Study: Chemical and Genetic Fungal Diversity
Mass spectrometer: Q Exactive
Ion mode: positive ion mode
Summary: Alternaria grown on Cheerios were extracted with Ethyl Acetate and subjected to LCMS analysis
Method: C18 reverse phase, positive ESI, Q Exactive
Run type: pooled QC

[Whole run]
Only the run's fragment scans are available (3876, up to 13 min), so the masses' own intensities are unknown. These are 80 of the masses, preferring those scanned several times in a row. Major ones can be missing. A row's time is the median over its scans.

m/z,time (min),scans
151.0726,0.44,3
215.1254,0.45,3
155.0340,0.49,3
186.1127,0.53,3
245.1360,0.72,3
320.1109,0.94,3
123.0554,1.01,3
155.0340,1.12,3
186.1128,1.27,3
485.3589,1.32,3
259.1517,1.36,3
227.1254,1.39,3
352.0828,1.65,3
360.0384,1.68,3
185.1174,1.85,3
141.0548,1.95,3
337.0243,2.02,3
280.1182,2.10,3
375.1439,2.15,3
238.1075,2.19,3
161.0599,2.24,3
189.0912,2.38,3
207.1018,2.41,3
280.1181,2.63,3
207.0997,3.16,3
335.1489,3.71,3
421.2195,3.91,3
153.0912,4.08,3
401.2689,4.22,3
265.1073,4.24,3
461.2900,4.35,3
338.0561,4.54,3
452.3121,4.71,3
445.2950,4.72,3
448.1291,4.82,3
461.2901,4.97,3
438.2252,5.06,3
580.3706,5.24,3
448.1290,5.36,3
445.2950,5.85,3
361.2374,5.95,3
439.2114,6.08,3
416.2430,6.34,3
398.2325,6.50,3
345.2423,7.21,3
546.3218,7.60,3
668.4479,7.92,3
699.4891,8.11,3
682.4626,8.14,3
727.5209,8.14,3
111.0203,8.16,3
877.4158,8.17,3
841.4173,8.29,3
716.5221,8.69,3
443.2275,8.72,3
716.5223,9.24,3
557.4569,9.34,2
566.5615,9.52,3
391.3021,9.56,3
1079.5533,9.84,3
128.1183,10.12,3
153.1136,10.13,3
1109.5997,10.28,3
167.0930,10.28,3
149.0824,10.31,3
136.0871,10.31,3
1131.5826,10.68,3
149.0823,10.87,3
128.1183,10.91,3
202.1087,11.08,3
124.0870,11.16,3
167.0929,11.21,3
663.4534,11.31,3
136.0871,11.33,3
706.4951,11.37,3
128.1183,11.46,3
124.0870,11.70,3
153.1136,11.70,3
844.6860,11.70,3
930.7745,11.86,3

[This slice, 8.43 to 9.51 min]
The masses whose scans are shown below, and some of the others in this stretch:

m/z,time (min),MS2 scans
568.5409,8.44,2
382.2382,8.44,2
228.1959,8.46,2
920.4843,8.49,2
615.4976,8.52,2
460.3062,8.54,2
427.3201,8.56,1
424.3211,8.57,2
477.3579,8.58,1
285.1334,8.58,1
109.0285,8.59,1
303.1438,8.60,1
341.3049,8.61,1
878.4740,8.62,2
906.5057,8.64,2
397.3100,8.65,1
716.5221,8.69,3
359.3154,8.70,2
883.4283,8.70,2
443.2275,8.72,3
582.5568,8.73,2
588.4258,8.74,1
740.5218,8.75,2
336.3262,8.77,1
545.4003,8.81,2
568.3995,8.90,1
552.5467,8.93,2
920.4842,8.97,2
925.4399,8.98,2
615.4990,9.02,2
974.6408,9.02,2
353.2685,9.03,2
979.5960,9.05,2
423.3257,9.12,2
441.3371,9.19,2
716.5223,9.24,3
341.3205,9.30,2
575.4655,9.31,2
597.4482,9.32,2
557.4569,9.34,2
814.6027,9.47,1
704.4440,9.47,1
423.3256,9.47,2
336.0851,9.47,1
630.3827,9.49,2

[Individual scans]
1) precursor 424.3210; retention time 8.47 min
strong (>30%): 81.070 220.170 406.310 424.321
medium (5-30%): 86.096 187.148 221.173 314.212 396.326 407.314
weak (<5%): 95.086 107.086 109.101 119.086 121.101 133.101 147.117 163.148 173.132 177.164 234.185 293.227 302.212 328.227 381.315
Ion formula C28H42NO2+; adduct and structure open. Estimated probability 0.93.
Peak assignments:
- m/z 424.321 C28H42NO2+ precursor
- m/z 406.310 C28H40NO+ loss of H2O
- m/z 396.326 C27H42NO+ loss of CO
- m/z 328.227 C21H30NO2+ loss of C7H12
- m/z 314.212 C20H28NO2+
- m/z 302.212 C19H28NO2+
- m/z 293.227 C22H29+
- m/z 234.185 C15H24NO+
- m/z 220.170 C14H22NO+
- m/z 187.148 C14H19+
- m/z 177.164 C13H21+
- m/z 173.132 C13H17+
- m/z 133.101 C10H13+
- m/z 121.101 C9H13+
- m/z 119.086 C9H11+
- m/z 107.086 C8H11+
- m/z 86.096 C5H12N+
- m/z 81.070 C6H9+

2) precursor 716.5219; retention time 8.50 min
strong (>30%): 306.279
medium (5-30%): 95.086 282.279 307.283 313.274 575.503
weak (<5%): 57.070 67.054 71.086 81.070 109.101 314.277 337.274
[M+H]+ of PE 34:2, C39H74NO8P. Estimated probability 0.93.
Peak assignments:
- m/z 575.503 C37H67O4+
- m/z 337.274 C21H37O3+
- m/z 313.274 C19H37O3+
- m/z 306.279 C20H36NO+
- m/z 282.279 C18H36NO+
- m/z 95.086 C7H11+
- m/z 81.070 C6H9+
- m/z 71.086 C5H11+
- m/z 57.070 C4H9+

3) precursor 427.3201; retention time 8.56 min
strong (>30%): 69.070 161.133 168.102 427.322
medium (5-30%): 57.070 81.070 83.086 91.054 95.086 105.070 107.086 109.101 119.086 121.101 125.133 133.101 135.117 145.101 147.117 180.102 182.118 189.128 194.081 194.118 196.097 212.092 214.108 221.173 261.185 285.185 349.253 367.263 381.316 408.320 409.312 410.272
Ion formula C28H43O3+; adduct and structure open. Estimated probability 1.00.
Peak assignments:
- m/z 427.322 C28H43O3+ precursor
- m/z 381.316 C27H41O+ loss of CH2O2
- m/z 367.263 C25H35O2+ loss of C3H8O
- m/z 349.253 C25H33O+
- m/z 285.185 C19H25O2+
- m/z 261.185 C17H25O2+
- m/z 189.128 C13H17O+
- m/z 161.133 C12H17+
- m/z 147.117 C11H15+
- m/z 145.101 C11H13+
- m/z 135.117 C10H15+
- m/z 133.101 C10H13+
- m/z 125.133 C9H17+
- m/z 121.101 C9H13+
- m/z 119.086 C9H11+
- m/z 109.101 C8H13+
- m/z 107.086 C8H11+
- m/z 105.070 C8H9+
- m/z 95.086 C7H11+
- m/z 91.054 C7H7+
- m/z 83.086 C6H11+
- m/z 81.070 C6H9+
- m/z 69.070 C5H9+
- m/z 57.070 C4H9+
Structure candidates, most likely first:
- 0.07 5,8-Epidioxyergosta-6,9(11),22-trien-3-ol, CC(C)C(C)C=CC(C)C1CCC2C34C=CC5(CC(O)CCC5(C)C3=CCC12C)OO4 as [M+H]+
- 0.04 3beta,5alpha,9alpha-trihydroxyergosta-7,22-dien-6-one, CC(C)C(C)C=CC(C)C1CCC2C3=CC(=O)C4(O)CC(O)CCC4(C)C3(O)CCC21C as [M+H-H2O]+
- 0.89 other

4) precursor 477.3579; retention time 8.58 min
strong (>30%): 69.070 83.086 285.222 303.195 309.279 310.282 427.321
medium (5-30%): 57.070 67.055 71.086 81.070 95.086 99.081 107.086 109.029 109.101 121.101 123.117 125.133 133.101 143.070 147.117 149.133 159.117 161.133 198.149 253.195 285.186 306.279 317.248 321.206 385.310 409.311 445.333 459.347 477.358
Ion formula C29H49O5+; adduct and structure open. Estimated probability 0.93. Class: Steroids and steroid derivatives.
Peak assignments:
- m/z 477.358 C29H49O5+ precursor
- m/z 459.347 C29H47O4+ loss of H2O
- m/z 445.333 C28H45O4+ loss of CH4O
- m/z 427.321 C28H43O3+
- m/z 409.311 C28H41O2+
- m/z 385.310 C26H41O2+ loss of C3H8O3
- m/z 321.206 C19H29O4+
- m/z 317.248 C21H33O2+
- m/z 309.279 C20H37O2+
- m/z 303.195 C19H27O3+
- m/z 285.222 C20H29O+
- m/z 253.195 C19H25+
- m/z 161.133 C12H17+
- m/z 159.117 C12H15+
- m/z 149.133 C11H17+
- m/z 147.117 C11H15+
- m/z 143.070 C7H11O3+
- m/z 133.101 C10H13+
- m/z 125.133 C9H17+
- m/z 123.117 C9H15+
- m/z 121.101 C9H13+
- m/z 109.101 C8H13+
- m/z 109.029 C6H5O2+
- m/z 107.086 C8H11+
- m/z 99.081 C6H11O+
- m/z 95.086 C7H11+
- m/z 83.086 C6H11+
- m/z 81.070 C6H9+
- m/z 71.086 C5H11+
- m/z 69.070 C5H9+
- m/z 67.055 C5H7+
- m/z 57.070 C4H9+

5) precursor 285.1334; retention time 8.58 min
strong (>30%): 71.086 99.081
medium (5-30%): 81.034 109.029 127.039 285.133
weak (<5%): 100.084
Ion formula probably C14H21O6+. Estimated probability 0.82.
Peak assignments:
- m/z 285.133 C14H21O6+ precursor
- m/z 127.039 C6H7O3+
- m/z 109.029 C6H5O2+
- m/z 99.081 C6H11O+
- m/z 81.034 C5H5O+
- m/z 71.086 C5H11+

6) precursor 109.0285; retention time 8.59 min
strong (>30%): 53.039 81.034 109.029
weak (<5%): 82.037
Ion formula C6H5O2+; adduct and structure open. Estimated probability 1.00.
Peak assignments:
- m/z 109.029 C6H5O2+ precursor
- m/z 81.034 C5H5O+ loss of CO
- m/z 53.039 C4H5+ loss of C2O2
Structure candidates, most likely first:
- 0.27 1,4-benzoquinone, O=C1C=CC(=O)C=C1 as [M+H]+
- 0.10 5-Hydroxymethyl-2-furancarboxaldehyde, O=Cc1ccc(CO)o1 as [M+H-H2O]+
- 0.06 1,2-Benzoquinone, O=C1C=CC=CC1=O as [M+H]+
- 0.57 other

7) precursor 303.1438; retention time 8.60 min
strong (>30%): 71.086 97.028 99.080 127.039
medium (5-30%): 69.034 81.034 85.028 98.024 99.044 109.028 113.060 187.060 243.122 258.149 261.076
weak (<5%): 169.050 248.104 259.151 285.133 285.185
Ion formula C14H23O7+; adduct and structure open. Estimated probability 0.99.
Peak assignments:
- m/z 243.122 C12H19O5+ loss of C2H4O2
- m/z 187.060 C8H11O5+
- m/z 127.039 C6H7O3+
- m/z 113.060 C6H9O2+
- m/z 109.028 C6H5O2+
- m/z 99.080 C6H11O+
- m/z 99.044 C5H7O2+
- m/z 97.028 C5H5O2+
- m/z 85.028 C4H5O2+
- m/z 81.034 C5H5O+
- m/z 71.086 C5H11+
- m/z 69.034 C4H5O+

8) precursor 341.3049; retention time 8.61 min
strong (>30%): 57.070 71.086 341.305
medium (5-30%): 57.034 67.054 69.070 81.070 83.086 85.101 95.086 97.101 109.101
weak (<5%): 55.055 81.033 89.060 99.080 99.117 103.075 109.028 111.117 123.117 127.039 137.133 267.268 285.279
Ion formula C21H41O3+; adduct and structure open. Estimated probability 1.00. Class: Glycerolipids.
Peak assignments:
- m/z 341.305 C21H41O3+ precursor
- m/z 285.279 C18H37O2+ loss of C3H4O
- m/z 267.268 C18H35O+ loss of C3H6O2
- m/z 137.133 C10H17+
- m/z 123.117 C9H15+
- m/z 111.117 C8H15+
- m/z 109.101 C8H13+
- m/z 103.075 C5H11O2+
- m/z 99.080 C6H11O+
- m/z 97.101 C7H13+
- m/z 95.086 C7H11+
- m/z 85.101 C6H13+
- m/z 83.086 C6H11+
- m/z 81.070 C6H9+
- m/z 81.033 C5H5O+
- m/z 71.086 C5H11+
- m/z 69.070 C5H9+
- m/z 67.054 C5H7+
- m/z 57.070 C4H9+
- m/z 57.034 C3H5O+
- m/z 55.055 C4H7+

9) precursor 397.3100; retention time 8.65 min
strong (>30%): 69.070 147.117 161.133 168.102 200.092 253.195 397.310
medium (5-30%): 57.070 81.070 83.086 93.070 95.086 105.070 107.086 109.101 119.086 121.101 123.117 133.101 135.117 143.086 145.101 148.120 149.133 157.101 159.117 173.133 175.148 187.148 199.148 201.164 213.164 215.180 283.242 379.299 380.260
Ion formula C27H41O2+; adduct and structure open. Estimated probability 0.99.
Peak assignments:
- m/z 397.310 C27H41O2+ precursor
- m/z 379.299 C27H39O+ loss of H2O
- m/z 283.242 C21H31+
- m/z 253.195 C19H25+
- m/z 215.180 C16H23+
- m/z 213.164 C16H21+
- m/z 201.164 C15H21+
- m/z 199.148 C15H19+
- m/z 187.148 C14H19+
- m/z 175.148 C13H19+
- m/z 173.133 C13H17+
- m/z 161.133 C12H17+
- m/z 159.117 C12H15+
- m/z 157.101 C12H13+
- m/z 149.133 C11H17+
- m/z 147.117 C11H15+
- m/z 145.101 C11H13+
- m/z 143.086 C11H11+
- m/z 135.117 C10H15+
- m/z 133.101 C10H13+
- m/z 123.117 C9H15+
- m/z 121.101 C9H13+
- m/z 119.086 C9H11+
- m/z 109.101 C8H13+
- m/z 107.086 C8H11+
- m/z 105.070 C8H9+
- m/z 95.086 C7H11+
- m/z 93.070 C7H9+
- m/z 83.086 C6H11+
- m/z 81.070 C6H9+
- m/z 69.070 C5H9+
- m/z 57.070 C4H9+
Structure candidates, most likely first:
- 0.24 diosgenin, CC1CCC2(OC1)OC1CC3C4CC=C5CC(O)CCC5(C)C4CCC3(C)C1C2C as [M+H-H2O]+
- 0.07 Spirosta-3,5-diene, CC1CCC2(OC1)OC1CC3C4CC=C5C=CCCC5(C)C4CCC3(C)C1C2C as [M+H]+
- 0.04 C=C1C2CC3C(CCC4CC(O)CCC43C)C2CC2OC3(CCC(C)CO3)C(C)C12 as [M+H-H2O]+
- 0.04 Chlorogenin, CC1CCC2(OC1)OC1CC3C4CC(O)C5CC(O)CCC5(C)C4CCC3(C)C1C2C as [M+H-2H2O]+
- 0.61 other

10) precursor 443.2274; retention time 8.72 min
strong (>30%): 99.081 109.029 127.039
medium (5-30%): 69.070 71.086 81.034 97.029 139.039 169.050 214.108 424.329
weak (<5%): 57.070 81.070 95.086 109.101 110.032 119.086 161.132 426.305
Ion formula C22H35O9+; adduct and structure open. Estimated probability 0.97.
Peak assignments:
- m/z 169.050 C8H9O4+
- m/z 161.132 C12H17+
- m/z 139.039 C7H7O3+
- m/z 127.039 C6H7O3+
- m/z 109.029 C6H5O2+
- m/z 99.081 C6H11O+
- m/z 97.029 C5H5O2+
- m/z 81.034 C5H5O+
- m/z 71.086 C5H11+
- m/z 69.070 C5H9+
- m/z 57.070 C4H9+

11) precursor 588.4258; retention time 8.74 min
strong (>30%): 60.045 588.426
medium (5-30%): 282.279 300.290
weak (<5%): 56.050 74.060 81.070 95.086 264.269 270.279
Ion formula probably C35H58NO6+. Estimated probability 0.81.
Peak assignments:
- m/z 588.426 C35H58NO6+ precursor
- m/z 300.290 C18H38NO2+
- m/z 282.279 C18H36NO+
- m/z 264.269 C18H34N+
- m/z 95.086 C7H11+
- m/z 60.045 C2H6NO+

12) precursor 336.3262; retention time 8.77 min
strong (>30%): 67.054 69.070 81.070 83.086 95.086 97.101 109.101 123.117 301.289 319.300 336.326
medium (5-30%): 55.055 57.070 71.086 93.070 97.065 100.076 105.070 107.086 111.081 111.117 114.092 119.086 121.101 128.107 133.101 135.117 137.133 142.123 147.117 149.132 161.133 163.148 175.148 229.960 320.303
Ion C22H42NO+, likely [M+H]+ of C22H41NO; structure open. Estimated probability 0.93.
Peak assignments:
- m/z 336.326 C22H42NO+ precursor
- m/z 319.300 C22H39O+ loss of NH3
- m/z 301.289 C22H37+ loss of H2O + NH3
- m/z 175.148 C13H19+
- m/z 163.148 C12H19+
- m/z 161.133 C12H17+
- m/z 149.132 C11H17+
- m/z 147.117 C11H15+
- m/z 142.123 C8H16NO+
- m/z 137.133 C10H17+
- m/z 135.117 C10H15+
- m/z 133.101 C10H13+
- m/z 128.107 C7H14NO+
- m/z 123.117 C9H15+
- m/z 121.101 C9H13+
- m/z 119.086 C9H11+
- m/z 114.092 C6H12NO+
- m/z 111.117 C8H15+
- m/z 111.081 C7H11O+
- m/z 109.101 C8H13+
- m/z 107.086 C8H11+
- m/z 105.070 C8H9+
- m/z 100.076 C5H10NO+
- m/z 97.101 C7H13+
- m/z 97.065 C6H9O+
- m/z 95.086 C7H11+
- m/z 93.070 C7H9+
- m/z 83.086 C6H11+
- m/z 81.070 C6H9+
- m/z 71.086 C5H11+
- m/z 69.070 C5H9+
- m/z 67.054 C5H7+
- m/z 57.070 C4H9+
- m/z 55.055 C4H7+

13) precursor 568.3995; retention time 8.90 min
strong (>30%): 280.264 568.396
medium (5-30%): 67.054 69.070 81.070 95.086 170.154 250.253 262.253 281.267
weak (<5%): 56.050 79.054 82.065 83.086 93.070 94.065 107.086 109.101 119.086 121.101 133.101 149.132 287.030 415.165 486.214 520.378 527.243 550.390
Ion formula probably C35H54NO5+. Estimated probability 0.81.
Peak assignments:
- m/z 568.396 C35H54NO5+ precursor
- m/z 280.264 C18H34NO+
- m/z 262.253 C18H32N+
- m/z 250.253 C17H32N+
- m/z 170.154 C10H20NO+
- m/z 149.132 C11H17+
- m/z 121.101 C9H13+
- m/z 109.101 C8H13+
- m/z 95.086 C7H11+
- m/z 94.065 C6H8N+
- m/z 93.070 C7H9+
- m/z 83.086 C6H11+
- m/z 81.070 C6H9+
- m/z 69.070 C5H9+
- m/z 67.054 C5H7+

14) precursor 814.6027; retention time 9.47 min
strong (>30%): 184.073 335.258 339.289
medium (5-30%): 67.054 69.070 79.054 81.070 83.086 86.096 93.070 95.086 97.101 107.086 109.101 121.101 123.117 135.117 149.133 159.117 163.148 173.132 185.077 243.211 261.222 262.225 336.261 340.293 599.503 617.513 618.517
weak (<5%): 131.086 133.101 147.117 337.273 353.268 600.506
Low-mass fragments fit 173.132 C13H17+, 163.148 C12H19+, 159.117 C12H15+, 149.133 C11H17+, 135.117 C10H15+, 123.117 C9H15+, 121.101 C9H13+, 109.101 C8H13+, 107.086 C8H11+, 97.101 C7H13+, 95.086 C7H11+, 93.070 C7H9+, 86.096 C5H12N+, 83.086 C6H11+, 81.070 C6H9+, 79.054 C6H7+, 69.070 C5H9+, 67.054 C5H7+. No confident formula. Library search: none.

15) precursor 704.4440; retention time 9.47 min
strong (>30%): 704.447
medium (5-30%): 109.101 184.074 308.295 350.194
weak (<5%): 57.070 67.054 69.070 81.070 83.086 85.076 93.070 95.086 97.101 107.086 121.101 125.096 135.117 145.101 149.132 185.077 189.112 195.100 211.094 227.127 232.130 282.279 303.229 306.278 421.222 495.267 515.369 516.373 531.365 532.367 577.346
Low-mass fragments fit 149.132 C11H17+, 145.101 C11H13+, 135.117 C10H15+, 125.096 C8H13O+, 121.101 C9H13+, 109.101 C8H13+, 107.086 C8H11+, 97.101 C7H13+, 95.086 C7H11+, 93.070 C7H9+, 85.076 C4H9N2+, 83.086 C6H11+, 81.070 C6H9+, 69.070 C5H9+, 67.054 C5H7+, 57.070 C4H9+. Candidate ion formulas, none certain: C36H63N3NaO9+ 0.16. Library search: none.

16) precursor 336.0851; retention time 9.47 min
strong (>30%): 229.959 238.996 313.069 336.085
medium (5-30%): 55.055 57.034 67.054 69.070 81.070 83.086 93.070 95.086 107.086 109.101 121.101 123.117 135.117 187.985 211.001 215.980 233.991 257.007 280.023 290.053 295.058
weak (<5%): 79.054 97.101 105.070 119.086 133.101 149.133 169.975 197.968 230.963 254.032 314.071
Losses from the precursor: C4H8 to 280.023. Low-mass fragments fit 135.117 C10H15+, 123.117 C9H15+, 121.101 C9H13+, 109.101 C8H13+, 107.086 C8H11+, 95.086 C7H11+, 93.070 C7H9+, 83.086 C6H11+, 81.070 C6H9+, 69.070 C5H9+, 67.054 C5H7+, 57.034 C3H5O+, 55.055 C4H7+. No confident formula. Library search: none.

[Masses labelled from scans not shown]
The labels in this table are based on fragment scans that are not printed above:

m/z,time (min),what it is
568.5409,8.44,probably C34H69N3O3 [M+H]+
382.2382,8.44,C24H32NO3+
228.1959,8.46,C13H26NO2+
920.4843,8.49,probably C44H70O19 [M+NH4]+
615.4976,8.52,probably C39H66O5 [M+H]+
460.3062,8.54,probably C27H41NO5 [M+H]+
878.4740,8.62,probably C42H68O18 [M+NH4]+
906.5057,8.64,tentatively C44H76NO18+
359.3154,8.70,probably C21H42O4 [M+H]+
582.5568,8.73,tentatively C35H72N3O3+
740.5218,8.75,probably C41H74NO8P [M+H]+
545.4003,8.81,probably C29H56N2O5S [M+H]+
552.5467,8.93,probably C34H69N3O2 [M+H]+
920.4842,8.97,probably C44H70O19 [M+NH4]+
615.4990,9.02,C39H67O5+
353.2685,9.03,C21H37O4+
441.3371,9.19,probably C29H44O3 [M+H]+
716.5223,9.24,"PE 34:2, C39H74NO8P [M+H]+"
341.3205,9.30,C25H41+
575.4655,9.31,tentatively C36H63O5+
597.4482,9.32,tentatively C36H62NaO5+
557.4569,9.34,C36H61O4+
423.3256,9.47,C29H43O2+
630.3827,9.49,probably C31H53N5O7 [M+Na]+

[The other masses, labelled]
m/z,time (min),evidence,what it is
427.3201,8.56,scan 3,C28H43O3+
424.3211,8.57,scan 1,C28H42NO2+
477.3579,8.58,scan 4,C29H49O5+
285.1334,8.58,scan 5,tentatively C14H21O6+
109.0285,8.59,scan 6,C6H5O2+
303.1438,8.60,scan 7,C14H23O7+
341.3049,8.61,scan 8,C21H41O3+
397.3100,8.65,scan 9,C27H41O2+
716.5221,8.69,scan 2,"PE 34:2, C39H74NO8P [M+H]+"
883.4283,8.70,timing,probably [M+Na]+ of the molecule that gives 878.4740 (C42H68O18)
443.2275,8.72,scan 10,C22H35O9+
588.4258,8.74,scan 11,tentatively C35H58NO6+
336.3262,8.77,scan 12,probably C22H41NO [M+H]+
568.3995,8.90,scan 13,tentatively C35H54NO5+
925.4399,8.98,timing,probably [M+Na]+ of the molecule that gives 920.4842 (C44H70O19)
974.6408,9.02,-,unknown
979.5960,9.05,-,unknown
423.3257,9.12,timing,probably [M+H-H2O]+ of the molecule that gives 441.3371 (C29H44O3)
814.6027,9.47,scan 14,unknown
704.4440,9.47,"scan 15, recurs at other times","unknown (perhaps background, or a peak's tail)"
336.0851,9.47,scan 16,unknown

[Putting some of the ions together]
- At 8.62 min, 2 masses probably come from one molecule, C42H68O18: 878.4740 [M+NH4]+ and 883.4283 [M+Na]+.
- At 8.97 min, 2 masses probably come from one molecule, C44H70O19: 920.4842 [M+NH4]+ and 925.4399 [M+Na]+.
- At 9.19 min, 2 masses probably come from one molecule, C29H44O3: 441.3371 [M+H]+ and 423.3257 [M+H-H2O]+.